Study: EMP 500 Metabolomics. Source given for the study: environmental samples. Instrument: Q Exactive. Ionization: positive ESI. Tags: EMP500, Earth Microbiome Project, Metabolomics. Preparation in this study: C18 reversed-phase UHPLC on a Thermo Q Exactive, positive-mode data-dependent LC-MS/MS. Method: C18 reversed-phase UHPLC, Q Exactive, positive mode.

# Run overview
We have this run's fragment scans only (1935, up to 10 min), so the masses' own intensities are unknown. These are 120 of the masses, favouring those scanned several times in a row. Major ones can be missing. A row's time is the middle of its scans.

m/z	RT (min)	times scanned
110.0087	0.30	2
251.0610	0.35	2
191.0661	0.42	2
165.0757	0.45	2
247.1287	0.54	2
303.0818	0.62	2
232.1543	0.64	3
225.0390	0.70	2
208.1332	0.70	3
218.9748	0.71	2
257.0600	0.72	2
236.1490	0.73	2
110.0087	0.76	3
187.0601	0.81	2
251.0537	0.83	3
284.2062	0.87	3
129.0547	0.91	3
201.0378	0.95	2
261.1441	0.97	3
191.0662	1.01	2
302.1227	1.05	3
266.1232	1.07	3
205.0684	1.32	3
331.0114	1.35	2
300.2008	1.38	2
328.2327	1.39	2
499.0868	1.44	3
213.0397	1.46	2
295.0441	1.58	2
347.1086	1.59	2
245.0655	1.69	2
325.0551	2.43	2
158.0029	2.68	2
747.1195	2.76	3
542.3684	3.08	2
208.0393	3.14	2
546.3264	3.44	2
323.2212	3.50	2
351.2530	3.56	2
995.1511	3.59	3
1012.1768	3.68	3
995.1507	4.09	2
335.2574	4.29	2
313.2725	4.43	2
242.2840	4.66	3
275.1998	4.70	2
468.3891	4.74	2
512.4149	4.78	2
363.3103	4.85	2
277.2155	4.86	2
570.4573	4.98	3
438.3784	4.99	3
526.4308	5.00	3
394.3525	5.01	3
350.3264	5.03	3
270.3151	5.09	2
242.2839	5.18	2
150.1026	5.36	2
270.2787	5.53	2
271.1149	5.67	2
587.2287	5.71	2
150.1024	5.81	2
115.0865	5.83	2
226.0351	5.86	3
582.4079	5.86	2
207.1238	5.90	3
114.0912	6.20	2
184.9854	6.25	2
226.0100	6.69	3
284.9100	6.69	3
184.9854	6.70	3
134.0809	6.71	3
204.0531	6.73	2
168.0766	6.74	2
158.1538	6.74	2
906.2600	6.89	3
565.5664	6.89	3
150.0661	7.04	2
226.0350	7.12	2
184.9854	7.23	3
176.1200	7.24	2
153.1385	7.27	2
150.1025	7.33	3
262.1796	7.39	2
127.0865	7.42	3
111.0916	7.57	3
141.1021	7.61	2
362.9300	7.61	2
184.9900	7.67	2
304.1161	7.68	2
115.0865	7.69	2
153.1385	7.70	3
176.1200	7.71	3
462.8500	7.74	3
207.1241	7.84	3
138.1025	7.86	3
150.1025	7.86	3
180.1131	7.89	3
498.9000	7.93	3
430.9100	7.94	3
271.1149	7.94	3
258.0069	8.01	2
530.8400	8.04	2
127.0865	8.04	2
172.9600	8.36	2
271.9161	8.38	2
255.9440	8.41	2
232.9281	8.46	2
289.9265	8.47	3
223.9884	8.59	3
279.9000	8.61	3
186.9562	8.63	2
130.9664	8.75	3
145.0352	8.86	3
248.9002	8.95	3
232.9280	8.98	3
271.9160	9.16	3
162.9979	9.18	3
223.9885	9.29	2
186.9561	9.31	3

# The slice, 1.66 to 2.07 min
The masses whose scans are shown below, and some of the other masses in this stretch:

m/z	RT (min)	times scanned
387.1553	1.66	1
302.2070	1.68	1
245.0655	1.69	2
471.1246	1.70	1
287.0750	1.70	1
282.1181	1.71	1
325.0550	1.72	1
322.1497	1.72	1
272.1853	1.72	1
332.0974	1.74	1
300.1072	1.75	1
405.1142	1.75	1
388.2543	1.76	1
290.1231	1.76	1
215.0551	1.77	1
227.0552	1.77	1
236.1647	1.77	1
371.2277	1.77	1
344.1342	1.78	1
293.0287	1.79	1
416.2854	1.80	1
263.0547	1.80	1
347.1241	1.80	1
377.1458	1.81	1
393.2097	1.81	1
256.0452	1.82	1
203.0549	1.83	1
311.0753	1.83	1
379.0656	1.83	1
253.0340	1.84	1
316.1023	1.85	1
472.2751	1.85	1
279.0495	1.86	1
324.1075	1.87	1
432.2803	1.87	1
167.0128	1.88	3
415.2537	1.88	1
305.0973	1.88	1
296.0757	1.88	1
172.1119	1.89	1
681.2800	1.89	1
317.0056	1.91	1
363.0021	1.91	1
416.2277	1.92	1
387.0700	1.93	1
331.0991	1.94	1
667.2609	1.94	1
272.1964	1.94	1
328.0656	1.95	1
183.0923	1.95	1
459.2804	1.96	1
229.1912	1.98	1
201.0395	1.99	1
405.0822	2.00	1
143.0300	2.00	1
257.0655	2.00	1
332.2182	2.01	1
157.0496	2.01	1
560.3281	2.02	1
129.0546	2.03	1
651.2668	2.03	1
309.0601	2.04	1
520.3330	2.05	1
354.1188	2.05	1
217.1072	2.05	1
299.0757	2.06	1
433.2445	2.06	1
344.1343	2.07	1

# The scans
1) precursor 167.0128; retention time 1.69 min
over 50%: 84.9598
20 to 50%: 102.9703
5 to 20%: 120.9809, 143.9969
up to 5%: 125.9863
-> Reads as inorganic or metal-containing ion.

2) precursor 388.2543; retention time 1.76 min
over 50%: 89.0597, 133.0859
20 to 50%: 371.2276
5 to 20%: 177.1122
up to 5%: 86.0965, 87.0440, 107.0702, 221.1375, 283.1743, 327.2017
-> [M+NH4]+ of C16H34O9: Octaethylene glycol, OCCOCCOCCOCCOCCOCCOCCOCCO. Likely class: Organooxygen compounds.
Candidates for C16H34O9 [M+NH4]+, with the chance of each: Octaethylene glycol, OCCOCCOCCOCCOCCOCCOCCOCCO 0.90 | not listed 0.10
Peaks: m/z 89.0597 C4H9O2+ | m/z 133.0859 C6H13O3+ | m/z 177.1122 C8H17O4+ | m/z 371.2276 C16H35O9+ (NH3 lost)

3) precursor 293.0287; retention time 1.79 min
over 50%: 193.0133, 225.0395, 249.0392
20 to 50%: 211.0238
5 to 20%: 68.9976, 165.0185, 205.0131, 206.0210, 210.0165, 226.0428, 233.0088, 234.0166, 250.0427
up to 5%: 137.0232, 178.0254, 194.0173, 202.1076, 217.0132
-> C13H9O8+; most likely C13H8O8 as [M+H]+. No structure assigned.
Peaks: m/z 68.9976 C3HO2+ | m/z 137.0232 C7H5O3+ (C6H4O5 lost) | m/z 165.0185 C8H5O4+ (C5H4O4 lost) | m/z 193.0133 C9H5O5+ (C4H4O3 lost) | m/z 210.0165 C9H6O6+• | m/z 211.0238 C9H7O6+ (C4H2O2 lost) | m/z 234.0166 C11H6O6+• | m/z 249.0392 C12H9O6+ (CO2 lost)

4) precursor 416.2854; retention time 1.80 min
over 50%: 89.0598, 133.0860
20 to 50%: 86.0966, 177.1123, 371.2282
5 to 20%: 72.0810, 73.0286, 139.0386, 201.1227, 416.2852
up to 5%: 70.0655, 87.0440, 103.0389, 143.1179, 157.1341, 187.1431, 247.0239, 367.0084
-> Best ion formula, uncertain: C18H42NO9+. Likely class: Organooxygen compounds.
Peaks: m/z 73.0286 C3H5O2+ | m/z 89.0598 C4H9O2+ | m/z 103.0389 C4H7O3+ | m/z 133.0860 C6H13O3+ | m/z 139.0386 C7H7O3+ | m/z 177.1123 C8H17O4+ | m/z 371.2282 C16H35O9+ (C2H7N lost) | m/z 416.2852 precursor

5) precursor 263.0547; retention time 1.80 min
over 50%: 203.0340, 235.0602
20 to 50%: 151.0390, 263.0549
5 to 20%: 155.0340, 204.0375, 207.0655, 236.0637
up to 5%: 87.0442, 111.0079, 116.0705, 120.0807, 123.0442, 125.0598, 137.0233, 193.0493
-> Composition C13H11O6+; not identified further.
Peaks: m/z 111.0079 C5H3O3+ (C8H8O3 lost) | m/z 151.0390 C8H7O3+ (C5H4O3 lost) | m/z 155.0340 C7H7O4+ (C6H4O2 lost) | m/z 193.0493 C10H9O4+ (C3H2O2 lost) | m/z 203.0340 C11H7O4+ (C2H4O2 lost) | m/z 207.0655 C11H11O4+ (C2O2 lost) | m/z 235.0602 C12H11O5+ (CO lost) | m/z 263.0549 precursor

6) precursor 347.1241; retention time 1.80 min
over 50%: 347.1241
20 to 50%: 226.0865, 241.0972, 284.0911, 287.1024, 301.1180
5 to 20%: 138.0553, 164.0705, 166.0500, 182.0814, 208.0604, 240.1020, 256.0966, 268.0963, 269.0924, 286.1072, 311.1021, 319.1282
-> C17H19N2O6+; most likely C17H18N2O6 as [M+H]+. No structure assigned.
Peaks: m/z 138.0553 C7H8NO2+ | m/z 164.0705 C9H10NO2+ (C8H9NO4 lost) | m/z 166.0500 C8H8NO3+ (C9H11NO3 lost) | m/z 182.0814 C9H12NO3+ (C8H7NO3 lost) | m/z 208.0604 C10H10NO4+ (C7H9NO2 lost) | m/z 226.0865 C14H12NO2+ (C3H7NO4 lost) | m/z 240.1020 C15H14NO2+ (C2H5NO4 lost) | m/z 241.0972 C14H13N2O2+ (C3H6O4 lost) | m/z 256.0966 C15H14NO3+ (C2H5NO3 lost) | m/z 268.0963 C16H14NO3+ (CH5NO3 lost) | m/z 269.0924 C15H13N2O3+ (C2H6O3 lost) | m/z 284.0911 C16H14NO4+ (CH5NO2 lost) | m/z 286.1072 C16H16NO4+ (CH3NO2 lost) | m/z 287.1024 C15H15N2O4+ (C2H4O2 lost) | m/z 301.1180 C16H17N2O4+ (CH2O2 lost) | m/z 311.1021 C17H15N2O4+ (2 H2O lost) | m/z 319.1282 C16H19N2O5+ (CO lost) | m/z 347.1241 precursor

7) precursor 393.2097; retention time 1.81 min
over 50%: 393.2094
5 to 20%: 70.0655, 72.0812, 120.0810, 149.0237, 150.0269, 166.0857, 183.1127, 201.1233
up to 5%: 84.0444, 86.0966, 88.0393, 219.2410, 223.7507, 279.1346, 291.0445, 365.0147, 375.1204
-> Appears at about the same time as scan 2, and the two masses fit one molecule, C16H34O9, as [M+NH4]+ there and [M+Na]+ here. Without that clue: Fragments with one fitting formula: 120.0810 C8H10N+, 88.0393 C3H6NO2+, 86.0966 C5H12N+, 84.0444 C4H6NO+, 72.0812 C4H10N+, 70.0655 C4H8N+. Possible markers: 120.0810 (phenylalanine immonium), 86.0966 (leucine or isoleucine immonium), 70.0655 (proline immonium).

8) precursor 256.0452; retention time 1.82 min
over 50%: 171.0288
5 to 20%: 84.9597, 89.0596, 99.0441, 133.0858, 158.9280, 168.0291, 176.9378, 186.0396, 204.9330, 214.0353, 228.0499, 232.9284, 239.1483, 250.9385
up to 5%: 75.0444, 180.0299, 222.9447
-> C10H10NO7+; most likely C10H9NO7 as [M+H]+. No structure assigned.
Peaks: m/z 99.0441 C5H7O2+ (C5H3NO5 lost) | m/z 168.0291 C7H6NO4+ (C3H4O3 lost) | m/z 171.0288 C7H7O5+ (C3H3NO2 lost) | m/z 186.0396 C7H8NO5+ (C3H2O2 lost) | m/z 214.0353 C8H8NO6+ (C2H2O lost) | m/z 228.0499 C9H10NO6+ (CO lost)

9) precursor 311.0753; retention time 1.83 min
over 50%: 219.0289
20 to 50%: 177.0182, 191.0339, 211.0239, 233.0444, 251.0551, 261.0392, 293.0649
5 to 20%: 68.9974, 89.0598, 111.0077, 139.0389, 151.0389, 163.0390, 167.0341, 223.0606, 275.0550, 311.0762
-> C14H15O8+; most likely C14H14O8 as [M+H]+. No structure assigned.
Peaks: m/z 68.9974 C3HO2+ | m/z 89.0598 C4H9O2+ | m/z 111.0077 C5H3O3+ | m/z 139.0389 C7H7O3+ (C7H8O5 lost) | m/z 151.0389 C8H7O3+ (C6H8O5 lost) | m/z 163.0390 C9H7O3+ (C5H8O5 lost) | m/z 167.0341 C8H7O4+ (C6H8O4 lost) | m/z 177.0182 C9H5O4+ (C5H10O4 lost) | m/z 191.0339 C10H7O4+ (C4H8O4 lost) | m/z 211.0239 C9H7O6+ (C5H8O2 lost) | m/z 219.0289 C11H7O5+ (C3H8O3 lost) | m/z 223.0606 C11H11O5+ (C3H4O3 lost) | m/z 233.0444 C12H9O5+ (C2H6O3 lost) | m/z 251.0551 C12H11O6+ (C2H4O2 lost) | m/z 261.0392 C13H9O6+ | m/z 275.0550 C14H11O6+ (2 H2O lost) | m/z 293.0649 C14H13O7+ (H2O lost) | m/z 311.0762 precursor

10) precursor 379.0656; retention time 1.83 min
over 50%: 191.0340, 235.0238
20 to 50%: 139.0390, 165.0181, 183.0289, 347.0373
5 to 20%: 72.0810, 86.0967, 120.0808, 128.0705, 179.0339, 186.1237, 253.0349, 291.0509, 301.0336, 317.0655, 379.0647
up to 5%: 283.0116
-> Fragments with one fitting formula: 120.0808 C8H10N+, 86.0967 C5H12N+, 72.0810 C4H10N+.

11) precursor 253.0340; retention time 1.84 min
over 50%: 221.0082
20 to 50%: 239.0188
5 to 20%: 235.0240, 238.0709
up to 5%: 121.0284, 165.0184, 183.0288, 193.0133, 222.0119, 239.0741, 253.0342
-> Composition C11H9O7+; not identified further.
Peaks: m/z 121.0284 C7H5O2+ (C4H4O5 lost) | m/z 235.0240 C11H7O6+ (H2O lost) | m/z 239.0188 C10H7O7+ (CH2 lost) | m/z 253.0342 precursor

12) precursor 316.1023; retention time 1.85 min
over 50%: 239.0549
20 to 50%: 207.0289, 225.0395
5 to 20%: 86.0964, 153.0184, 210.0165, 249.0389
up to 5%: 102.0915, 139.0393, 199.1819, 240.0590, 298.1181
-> Best ion formula, uncertain: C13H18NO8+.
Peaks: m/z 153.0184 C7H5O4+ (C6H13NO4 lost) | m/z 207.0289 C10H7O5+ | m/z 225.0395 C10H9O6+ (C3H9NO2 lost) | m/z 239.0549 C11H11O6+ (C2H7NO2 lost) | m/z 249.0389 C12H9O6+

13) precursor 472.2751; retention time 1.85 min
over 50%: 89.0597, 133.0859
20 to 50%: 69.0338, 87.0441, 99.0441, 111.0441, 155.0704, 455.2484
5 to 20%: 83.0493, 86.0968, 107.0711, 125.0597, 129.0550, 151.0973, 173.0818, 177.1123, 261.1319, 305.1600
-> C20H42NO11+; most likely C20H38O11 as [M+NH4]+. No structure assigned.
Candidates for C20H38O11 [M+NH4]+, with the chance of each: OCCOCCOCCOCCOC1COC2C(OCCOCCOCCO)COC12 (in silico) 0.12 | OCCOCCOCCOCCOC=COC=COCCOCCOCCOCCO (in silico) 0.03 | not listed 0.85
Peaks: m/z 69.0338 C4H5O+ | m/z 83.0493 C5H7O+ | m/z 87.0441 C4H7O2+ | m/z 89.0597 C4H9O2+ | m/z 99.0441 C5H7O2+ | m/z 107.0711 C4H11O3+ | m/z 111.0441 C6H7O2+ | m/z 125.0597 C7H9O2+ | m/z 129.0550 C6H9O3+ | m/z 133.0859 C6H13O3+ | m/z 151.0973 C6H15O4+ | m/z 155.0704 C8H11O3+ | m/z 173.0818 C8H13O4+ | m/z 177.1123 C8H17O4+ | m/z 455.2484 C20H39O11+ (NH3 lost)

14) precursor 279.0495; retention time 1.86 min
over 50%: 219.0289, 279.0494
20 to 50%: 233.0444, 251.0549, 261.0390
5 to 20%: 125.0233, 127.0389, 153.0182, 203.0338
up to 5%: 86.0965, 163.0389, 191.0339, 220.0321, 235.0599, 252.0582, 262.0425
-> Composition C13H11O7+; not identified further.
Peaks: m/z 125.0233 C6H5O3+ (C7H6O4 lost) | m/z 127.0389 C6H7O3+ (C7H4O4 lost) | m/z 153.0182 C7H5O4+ (C6H6O3 lost) | m/z 203.0338 C11H7O4+ (C2H4O3 lost) | m/z 219.0289 C11H7O5+ (C2H4O2 lost) | m/z 233.0444 C12H9O5+ (CH2O2 lost) | m/z 251.0549 C12H11O6+ (CO lost) | m/z 261.0390 C13H9O6+ (H2O lost) | m/z 279.0494 precursor

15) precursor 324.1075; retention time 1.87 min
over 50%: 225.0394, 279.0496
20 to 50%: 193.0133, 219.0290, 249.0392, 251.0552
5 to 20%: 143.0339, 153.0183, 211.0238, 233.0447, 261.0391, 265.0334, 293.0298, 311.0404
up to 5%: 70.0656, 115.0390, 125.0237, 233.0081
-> Composition C15H18NO7+; not identified further.
Peaks: m/z 143.0339 C6H7O4+ (C9H11NO3 lost) | m/z 153.0183 C7H5O4+ (C8H13NO3 lost) | m/z 193.0133 C9H5O5+ (C6H13NO2 lost) | m/z 211.0238 C9H7O6+ (C6H11NO lost) | m/z 219.0290 C11H7O5+ (C4H11NO2 lost) | m/z 225.0394 C10H9O6+ (C5H9NO lost) | m/z 233.0447 C12H9O5+ (C3H9NO2 lost) | m/z 249.0392 C12H9O6+ (C3H9NO lost) | m/z 251.0552 C12H11O6+ (C3H7NO lost) | m/z 261.0391 C13H9O6+ | m/z 265.0334 C12H9O7+ (C3H9N lost) | m/z 279.0496 C13H11O7+ (C2H7N lost)

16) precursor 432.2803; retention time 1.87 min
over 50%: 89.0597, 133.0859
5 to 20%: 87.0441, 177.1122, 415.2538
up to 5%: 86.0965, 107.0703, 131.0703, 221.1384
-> Likely Nonaethylene glycol, OCCOCCOCCOCCOCCOCCOCCOCCOCCO (C18H38O10, [M+NH4]+). Likely class: Organooxygen compounds.
Candidates for C18H38O10 [M+NH4]+, with the chance of each: Nonaethylene glycol, OCCOCCOCCOCCOCCOCCOCCOCCOCCO 0.88 | not listed 0.12
Peaks: m/z 87.0441 C4H7O2+ | m/z 89.0597 C4H9O2+ | m/z 133.0859 C6H13O3+ | m/z 177.1122 C8H17O4+ | m/z 415.2538 C18H39O10+ (NH3 lost)

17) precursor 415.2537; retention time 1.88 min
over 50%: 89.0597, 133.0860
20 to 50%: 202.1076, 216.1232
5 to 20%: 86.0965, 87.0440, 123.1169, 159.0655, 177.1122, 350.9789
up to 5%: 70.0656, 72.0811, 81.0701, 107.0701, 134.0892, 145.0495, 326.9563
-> Elutes with scan 16, and together they fit one molecule, C18H38O10, as [M+NH4]+ there and [M+H]+ here. Likely Nonaethylene glycol, OCCOCCOCCOCCOCCOCCOCCOCCOCCO (C18H38O10, [M+H]+). Likely class: Organooxygen compounds.
Candidates for C18H38O10 [M+H]+, with the chance of each: Nonaethylene glycol, OCCOCCOCCOCCOCCOCCOCCOCCOCCO 0.85 | not listed 0.15
Peaks: m/z 87.0440 C4H7O2+ | m/z 89.0597 C4H9O2+ | m/z 123.1169 C9H15+ | m/z 133.0860 C6H13O3+ | m/z 159.0655 C7H11O4+ | m/z 177.1122 C8H17O4+

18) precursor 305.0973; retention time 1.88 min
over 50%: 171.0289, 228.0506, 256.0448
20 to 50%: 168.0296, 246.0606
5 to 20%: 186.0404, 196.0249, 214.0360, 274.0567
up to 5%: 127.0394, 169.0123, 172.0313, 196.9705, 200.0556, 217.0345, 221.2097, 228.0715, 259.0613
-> C11H17N2O8+; most likely C11H13NO8 as [M+NH4]+. No structure assigned. Likely class: Carboxylic acids and derivatives.
Candidates for C11H13NO8 [M+NH4]+, with the chance of each: COC(=O)CN1C(=O)C(OC(C)=O)C(OC(C)=O)C1=O 0.12 | not listed 0.88
Peaks: m/z 168.0296 C7H6NO4+ (C4H11NO4 lost) | m/z 171.0289 C7H7O5+ (C4H10N2O3 lost) | m/z 186.0404 C7H8NO5+ (C4H9NO3 lost) | m/z 196.0249 C8H6NO5+ | m/z 228.0506 C9H10NO6+ (C2H7NO2 lost) | m/z 246.0606 C9H12NO7+ (C2H5NO lost) | m/z 256.0448 C10H10NO7+ | m/z 274.0567 C10H12NO8+ (CH5N lost)

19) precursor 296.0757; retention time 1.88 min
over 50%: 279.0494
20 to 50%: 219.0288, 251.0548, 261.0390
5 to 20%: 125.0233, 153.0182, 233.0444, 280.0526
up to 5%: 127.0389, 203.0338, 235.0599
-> C13H14NO7+; most likely C13H10O7 as [M+NH4]+. No structure assigned.
Peaks: m/z 125.0233 C6H5O3+ (C7H9NO4 lost) | m/z 153.0182 C7H5O4+ (C6H9NO3 lost) | m/z 219.0288 C11H7O5+ (C2H7NO2 lost) | m/z 233.0444 C12H9O5+ (CH5NO2 lost) | m/z 251.0548 C12H11O6+ (CH3NO lost) | m/z 261.0390 C13H9O6+ (H2O + NH3 lost) | m/z 279.0494 C13H11O7+ (NH3 lost)

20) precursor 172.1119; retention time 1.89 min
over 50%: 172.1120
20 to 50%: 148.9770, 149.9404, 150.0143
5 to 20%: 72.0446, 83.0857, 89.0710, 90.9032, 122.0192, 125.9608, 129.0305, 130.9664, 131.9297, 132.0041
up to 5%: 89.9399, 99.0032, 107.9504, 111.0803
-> Best ion formula, uncertain: C12H14N+. Another ion of the same compound would help confirm this.

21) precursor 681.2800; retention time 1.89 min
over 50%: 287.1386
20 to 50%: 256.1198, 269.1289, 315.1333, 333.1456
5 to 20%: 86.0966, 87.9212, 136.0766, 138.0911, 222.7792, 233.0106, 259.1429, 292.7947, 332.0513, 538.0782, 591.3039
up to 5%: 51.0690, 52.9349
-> Fragments with one fitting formula: 136.0766 C8H10NO+, 86.0966 C5H12N+. Ranked ion formulas (unconfirmed): C39H41N2O9+, score 0.08.

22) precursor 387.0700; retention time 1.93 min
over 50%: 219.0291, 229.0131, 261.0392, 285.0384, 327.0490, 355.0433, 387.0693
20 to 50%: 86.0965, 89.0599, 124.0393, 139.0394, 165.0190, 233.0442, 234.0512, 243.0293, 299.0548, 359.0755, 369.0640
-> Mass differences fit CO to 359.0755, CH4O to 355.0433, C2H4O2 to 327.0490. Fragments with one fitting formula: 139.0394 C7H7O3+, 89.0599 C4H9O2+, 86.0965 C5H12N+. Possible markers: 89.0599 (polyethylene glycol unit), 86.0965 (leucine or isoleucine immonium).

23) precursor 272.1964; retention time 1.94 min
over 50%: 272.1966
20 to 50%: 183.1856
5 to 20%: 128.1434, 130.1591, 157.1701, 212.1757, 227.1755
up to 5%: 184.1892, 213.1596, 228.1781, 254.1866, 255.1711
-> Best ion formula, uncertain: C13H26N3O3+.
Peaks: m/z 128.1434 C8H18N+ (C5H8N2O3 lost) | m/z 130.1591 C8H20N+ (C5H6N2O3 lost) | m/z 157.1701 C9H21N2+ (C4H5NO3 lost) | m/z 183.1856 C11H23N2+ (C2H3NO3 lost) | m/z 212.1757 C11H22N3O+ (C2H4O2 lost) | m/z 213.1596 C11H21N2O2+ (C2H5NO lost) | m/z 227.1755 C12H23N2O2+ (CH3NO lost) | m/z 255.1711 C13H23N2O3+ (NH3 lost) | m/z 272.1966 precursor

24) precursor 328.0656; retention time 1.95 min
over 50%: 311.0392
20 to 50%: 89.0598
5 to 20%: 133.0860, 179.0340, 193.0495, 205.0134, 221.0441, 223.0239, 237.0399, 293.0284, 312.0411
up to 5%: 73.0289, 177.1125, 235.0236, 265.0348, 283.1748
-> C13H14NO9+; most likely C13H10O9 as [M+NH4]+. No structure assigned.
Peaks: m/z 89.0598 C4H9O2+ | m/z 179.0340 C9H7O4+ (C4H7NO5 lost) | m/z 193.0495 C10H9O4+ (C3H5NO5 lost) | m/z 221.0441 C11H9O5+ (C2H5NO4 lost) | m/z 223.0239 C10H7O6+ (C3H7NO3 lost) | m/z 237.0399 C11H9O6+ (C2H5NO3 lost) | m/z 293.0284 C13H9O8+ (H2O + NH3 lost) | m/z 311.0392 C13H11O9+ (NH3 lost)

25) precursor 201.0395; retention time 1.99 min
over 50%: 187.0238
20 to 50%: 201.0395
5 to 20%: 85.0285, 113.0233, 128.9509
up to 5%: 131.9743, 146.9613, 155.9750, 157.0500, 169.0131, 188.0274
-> C8H9O6+; most likely C8H8O6 as [M+H]+. No structure assigned.
Peaks: m/z 85.0285 C4H5O2+ (C4H4O4 lost) | m/z 113.0233 C5H5O3+ (C3H4O3 lost) | m/z 157.0500 C7H9O4+ (CO2 lost) | m/z 187.0238 C7H7O6+ (CH2 lost) | m/z 201.0395 precursor

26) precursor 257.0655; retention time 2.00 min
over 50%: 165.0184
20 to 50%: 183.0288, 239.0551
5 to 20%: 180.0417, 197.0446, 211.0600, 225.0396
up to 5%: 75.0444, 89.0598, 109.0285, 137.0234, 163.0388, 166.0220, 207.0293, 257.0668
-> C11H13O7+; most likely C11H12O7 as [M+H]+. No structure assigned.
Peaks: m/z 89.0598 C4H9O2+ (C7H4O5 lost) | m/z 109.0285 C6H5O2+ (C5H8O5 lost) | m/z 165.0184 C8H5O4+ (C3H8O3 lost) | m/z 183.0288 C8H7O5+ (C3H6O2 lost) | m/z 197.0446 C9H9O5+ (C2H4O2 lost) | m/z 211.0600 C10H11O5+ (CH2O2 lost) | m/z 225.0396 C10H9O6+ (CH4O lost) | m/z 239.0551 C11H11O6+ (H2O lost) | m/z 257.0668 precursor

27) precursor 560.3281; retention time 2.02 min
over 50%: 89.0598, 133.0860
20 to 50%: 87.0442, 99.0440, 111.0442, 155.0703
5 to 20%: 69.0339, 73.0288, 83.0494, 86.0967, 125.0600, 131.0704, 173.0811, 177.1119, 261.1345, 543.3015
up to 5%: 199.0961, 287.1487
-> C24H50NO13+; most likely C24H46O13 as [M+NH4]+. No structure assigned.
Peaks: m/z 69.0339 C4H5O+ | m/z 73.0288 C3H5O2+ | m/z 83.0494 C5H7O+ | m/z 87.0442 C4H7O2+ | m/z 89.0598 C4H9O2+ | m/z 99.0440 C5H7O2+ | m/z 111.0442 C6H7O2+ | m/z 125.0600 C7H9O2+ | m/z 131.0704 C6H11O3+ | m/z 133.0860 C6H13O3+ | m/z 155.0703 C8H11O3+ | m/z 173.0811 C8H13O4+ | m/z 177.1119 C8H17O4+ | m/z 261.1345 C12H21O6+ | m/z 543.3015 C24H47O13+ (NH3 lost)

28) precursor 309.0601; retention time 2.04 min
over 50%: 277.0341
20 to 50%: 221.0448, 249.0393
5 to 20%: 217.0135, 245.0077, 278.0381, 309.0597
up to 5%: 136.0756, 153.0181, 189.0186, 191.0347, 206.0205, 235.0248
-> Composition C14H13O8+; not identified further.
Peaks: m/z 191.0347 C10H7O4+ (C4H6O4 lost) | m/z 221.0448 C11H9O5+ (C3H4O3 lost) | m/z 249.0393 C12H9O6+ (C2H4O2 lost) | m/z 277.0341 C13H9O7+ (CH4O lost) | m/z 309.0597 precursor

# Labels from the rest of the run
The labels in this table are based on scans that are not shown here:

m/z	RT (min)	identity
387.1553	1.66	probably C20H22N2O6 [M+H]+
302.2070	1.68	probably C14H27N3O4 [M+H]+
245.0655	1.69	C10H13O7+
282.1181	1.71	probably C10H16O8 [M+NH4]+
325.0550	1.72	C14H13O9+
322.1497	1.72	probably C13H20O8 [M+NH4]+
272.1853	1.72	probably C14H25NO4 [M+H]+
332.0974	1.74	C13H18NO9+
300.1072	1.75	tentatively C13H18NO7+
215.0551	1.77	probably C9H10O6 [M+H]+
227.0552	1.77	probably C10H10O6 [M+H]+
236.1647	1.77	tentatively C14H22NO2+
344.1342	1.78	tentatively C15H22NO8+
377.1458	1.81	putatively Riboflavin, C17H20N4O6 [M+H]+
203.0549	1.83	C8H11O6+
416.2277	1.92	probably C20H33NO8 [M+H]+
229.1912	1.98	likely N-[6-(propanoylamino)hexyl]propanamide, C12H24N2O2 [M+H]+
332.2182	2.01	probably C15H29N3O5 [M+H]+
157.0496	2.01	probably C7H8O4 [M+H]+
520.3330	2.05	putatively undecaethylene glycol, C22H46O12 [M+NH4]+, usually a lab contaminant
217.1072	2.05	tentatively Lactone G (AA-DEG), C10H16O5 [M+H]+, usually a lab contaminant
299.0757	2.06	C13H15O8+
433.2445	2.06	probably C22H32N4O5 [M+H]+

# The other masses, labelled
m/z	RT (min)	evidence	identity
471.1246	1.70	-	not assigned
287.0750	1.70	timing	probably [M+Na]+ of the molecule that gives 282.1181 (C10H16O8)
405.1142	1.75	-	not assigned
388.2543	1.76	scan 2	Octaethylene glycol, C16H34O9 [M+NH4]+, usually a lab contaminant
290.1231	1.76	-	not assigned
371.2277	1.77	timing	probably [M+H]+ of the molecule that gives 388.2543 (Octaethylene glycol), usually a lab contaminant
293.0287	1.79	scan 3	probably C13H8O8 [M+H]+
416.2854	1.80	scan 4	tentatively C18H42NO9+
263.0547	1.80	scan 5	C13H11O6+
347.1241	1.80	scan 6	probably C17H18N2O6 [M+H]+
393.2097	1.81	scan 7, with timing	probably [M+Na]+ of the molecule that gives 388.2543 (Octaethylene glycol), usually a lab contaminant
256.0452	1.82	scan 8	probably C10H9NO7 [M+H]+
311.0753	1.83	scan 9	probably C14H14O8 [M+H]+
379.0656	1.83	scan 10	not assigned
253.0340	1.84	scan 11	C11H9O7+
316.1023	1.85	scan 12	tentatively C13H18NO8+
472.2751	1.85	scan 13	probably C20H38O11 [M+NH4]+, in a PEG-type series, so probably a contaminant
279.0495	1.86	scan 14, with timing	probably [M+H]+ of the molecule that gives 296.0757 (C13H10O7)
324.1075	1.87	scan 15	C15H18NO7+
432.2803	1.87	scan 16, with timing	probably [M+NH4]+ of the molecule that gives 415.2537 (likely Nonaethylene glycol), usually a lab contaminant
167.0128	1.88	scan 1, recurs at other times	probably an inorganic or metal-containing ion (perhaps background, or a peak's tail)
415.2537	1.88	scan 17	likely Nonaethylene glycol, C18H38O10 [M+H]+, usually a lab contaminant
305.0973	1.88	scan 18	probably C11H13NO8 [M+NH4]+
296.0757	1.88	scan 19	probably C13H10O7 [M+NH4]+
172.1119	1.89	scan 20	tentatively C12H14N+
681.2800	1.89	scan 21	not assigned
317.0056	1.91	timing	probably [M+K]+ of the molecule that gives 296.0757 (C13H10O7)
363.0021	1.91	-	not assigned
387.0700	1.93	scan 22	not assigned
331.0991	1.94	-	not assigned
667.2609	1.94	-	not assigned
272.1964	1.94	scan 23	tentatively C13H26N3O3+
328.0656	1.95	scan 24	probably C13H10O9 [M+NH4]+
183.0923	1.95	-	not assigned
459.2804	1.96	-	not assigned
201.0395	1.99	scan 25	probably C8H8O6 [M+H]+
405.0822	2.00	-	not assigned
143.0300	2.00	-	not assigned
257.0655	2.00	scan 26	probably C11H12O7 [M+H]+
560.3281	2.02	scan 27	probably C24H46O13 [M+NH4]+, in a PEG-type series, so probably a contaminant
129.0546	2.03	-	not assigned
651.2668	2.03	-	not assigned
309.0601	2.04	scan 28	C14H13O8+
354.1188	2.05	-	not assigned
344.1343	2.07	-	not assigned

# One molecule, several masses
- At 1.71 min, 2 masses probably come from one molecule, C10H16O8: 282.1181 [M+NH4]+ and 287.0750 [M+Na]+.
- At 1.76 min, 3 masses probably come from one molecule, Octaethylene glycol (C16H34O9), usually a lab contaminant: 388.2543 [M+NH4]+, 371.2277 [M+H]+ and 393.2097 [M+Na]+.
- At 1.88 min, 2 masses probably come from one molecule, likely Nonaethylene glycol (C18H38O10), usually a lab contaminant: 415.2537 [M+H]+ and 432.2803 [M+NH4]+.
- At 1.88 min, 3 masses probably come from one molecule, C13H10O7: 296.0757 [M+NH4]+, 279.0495 [M+H]+ and 317.0056 [M+K]+.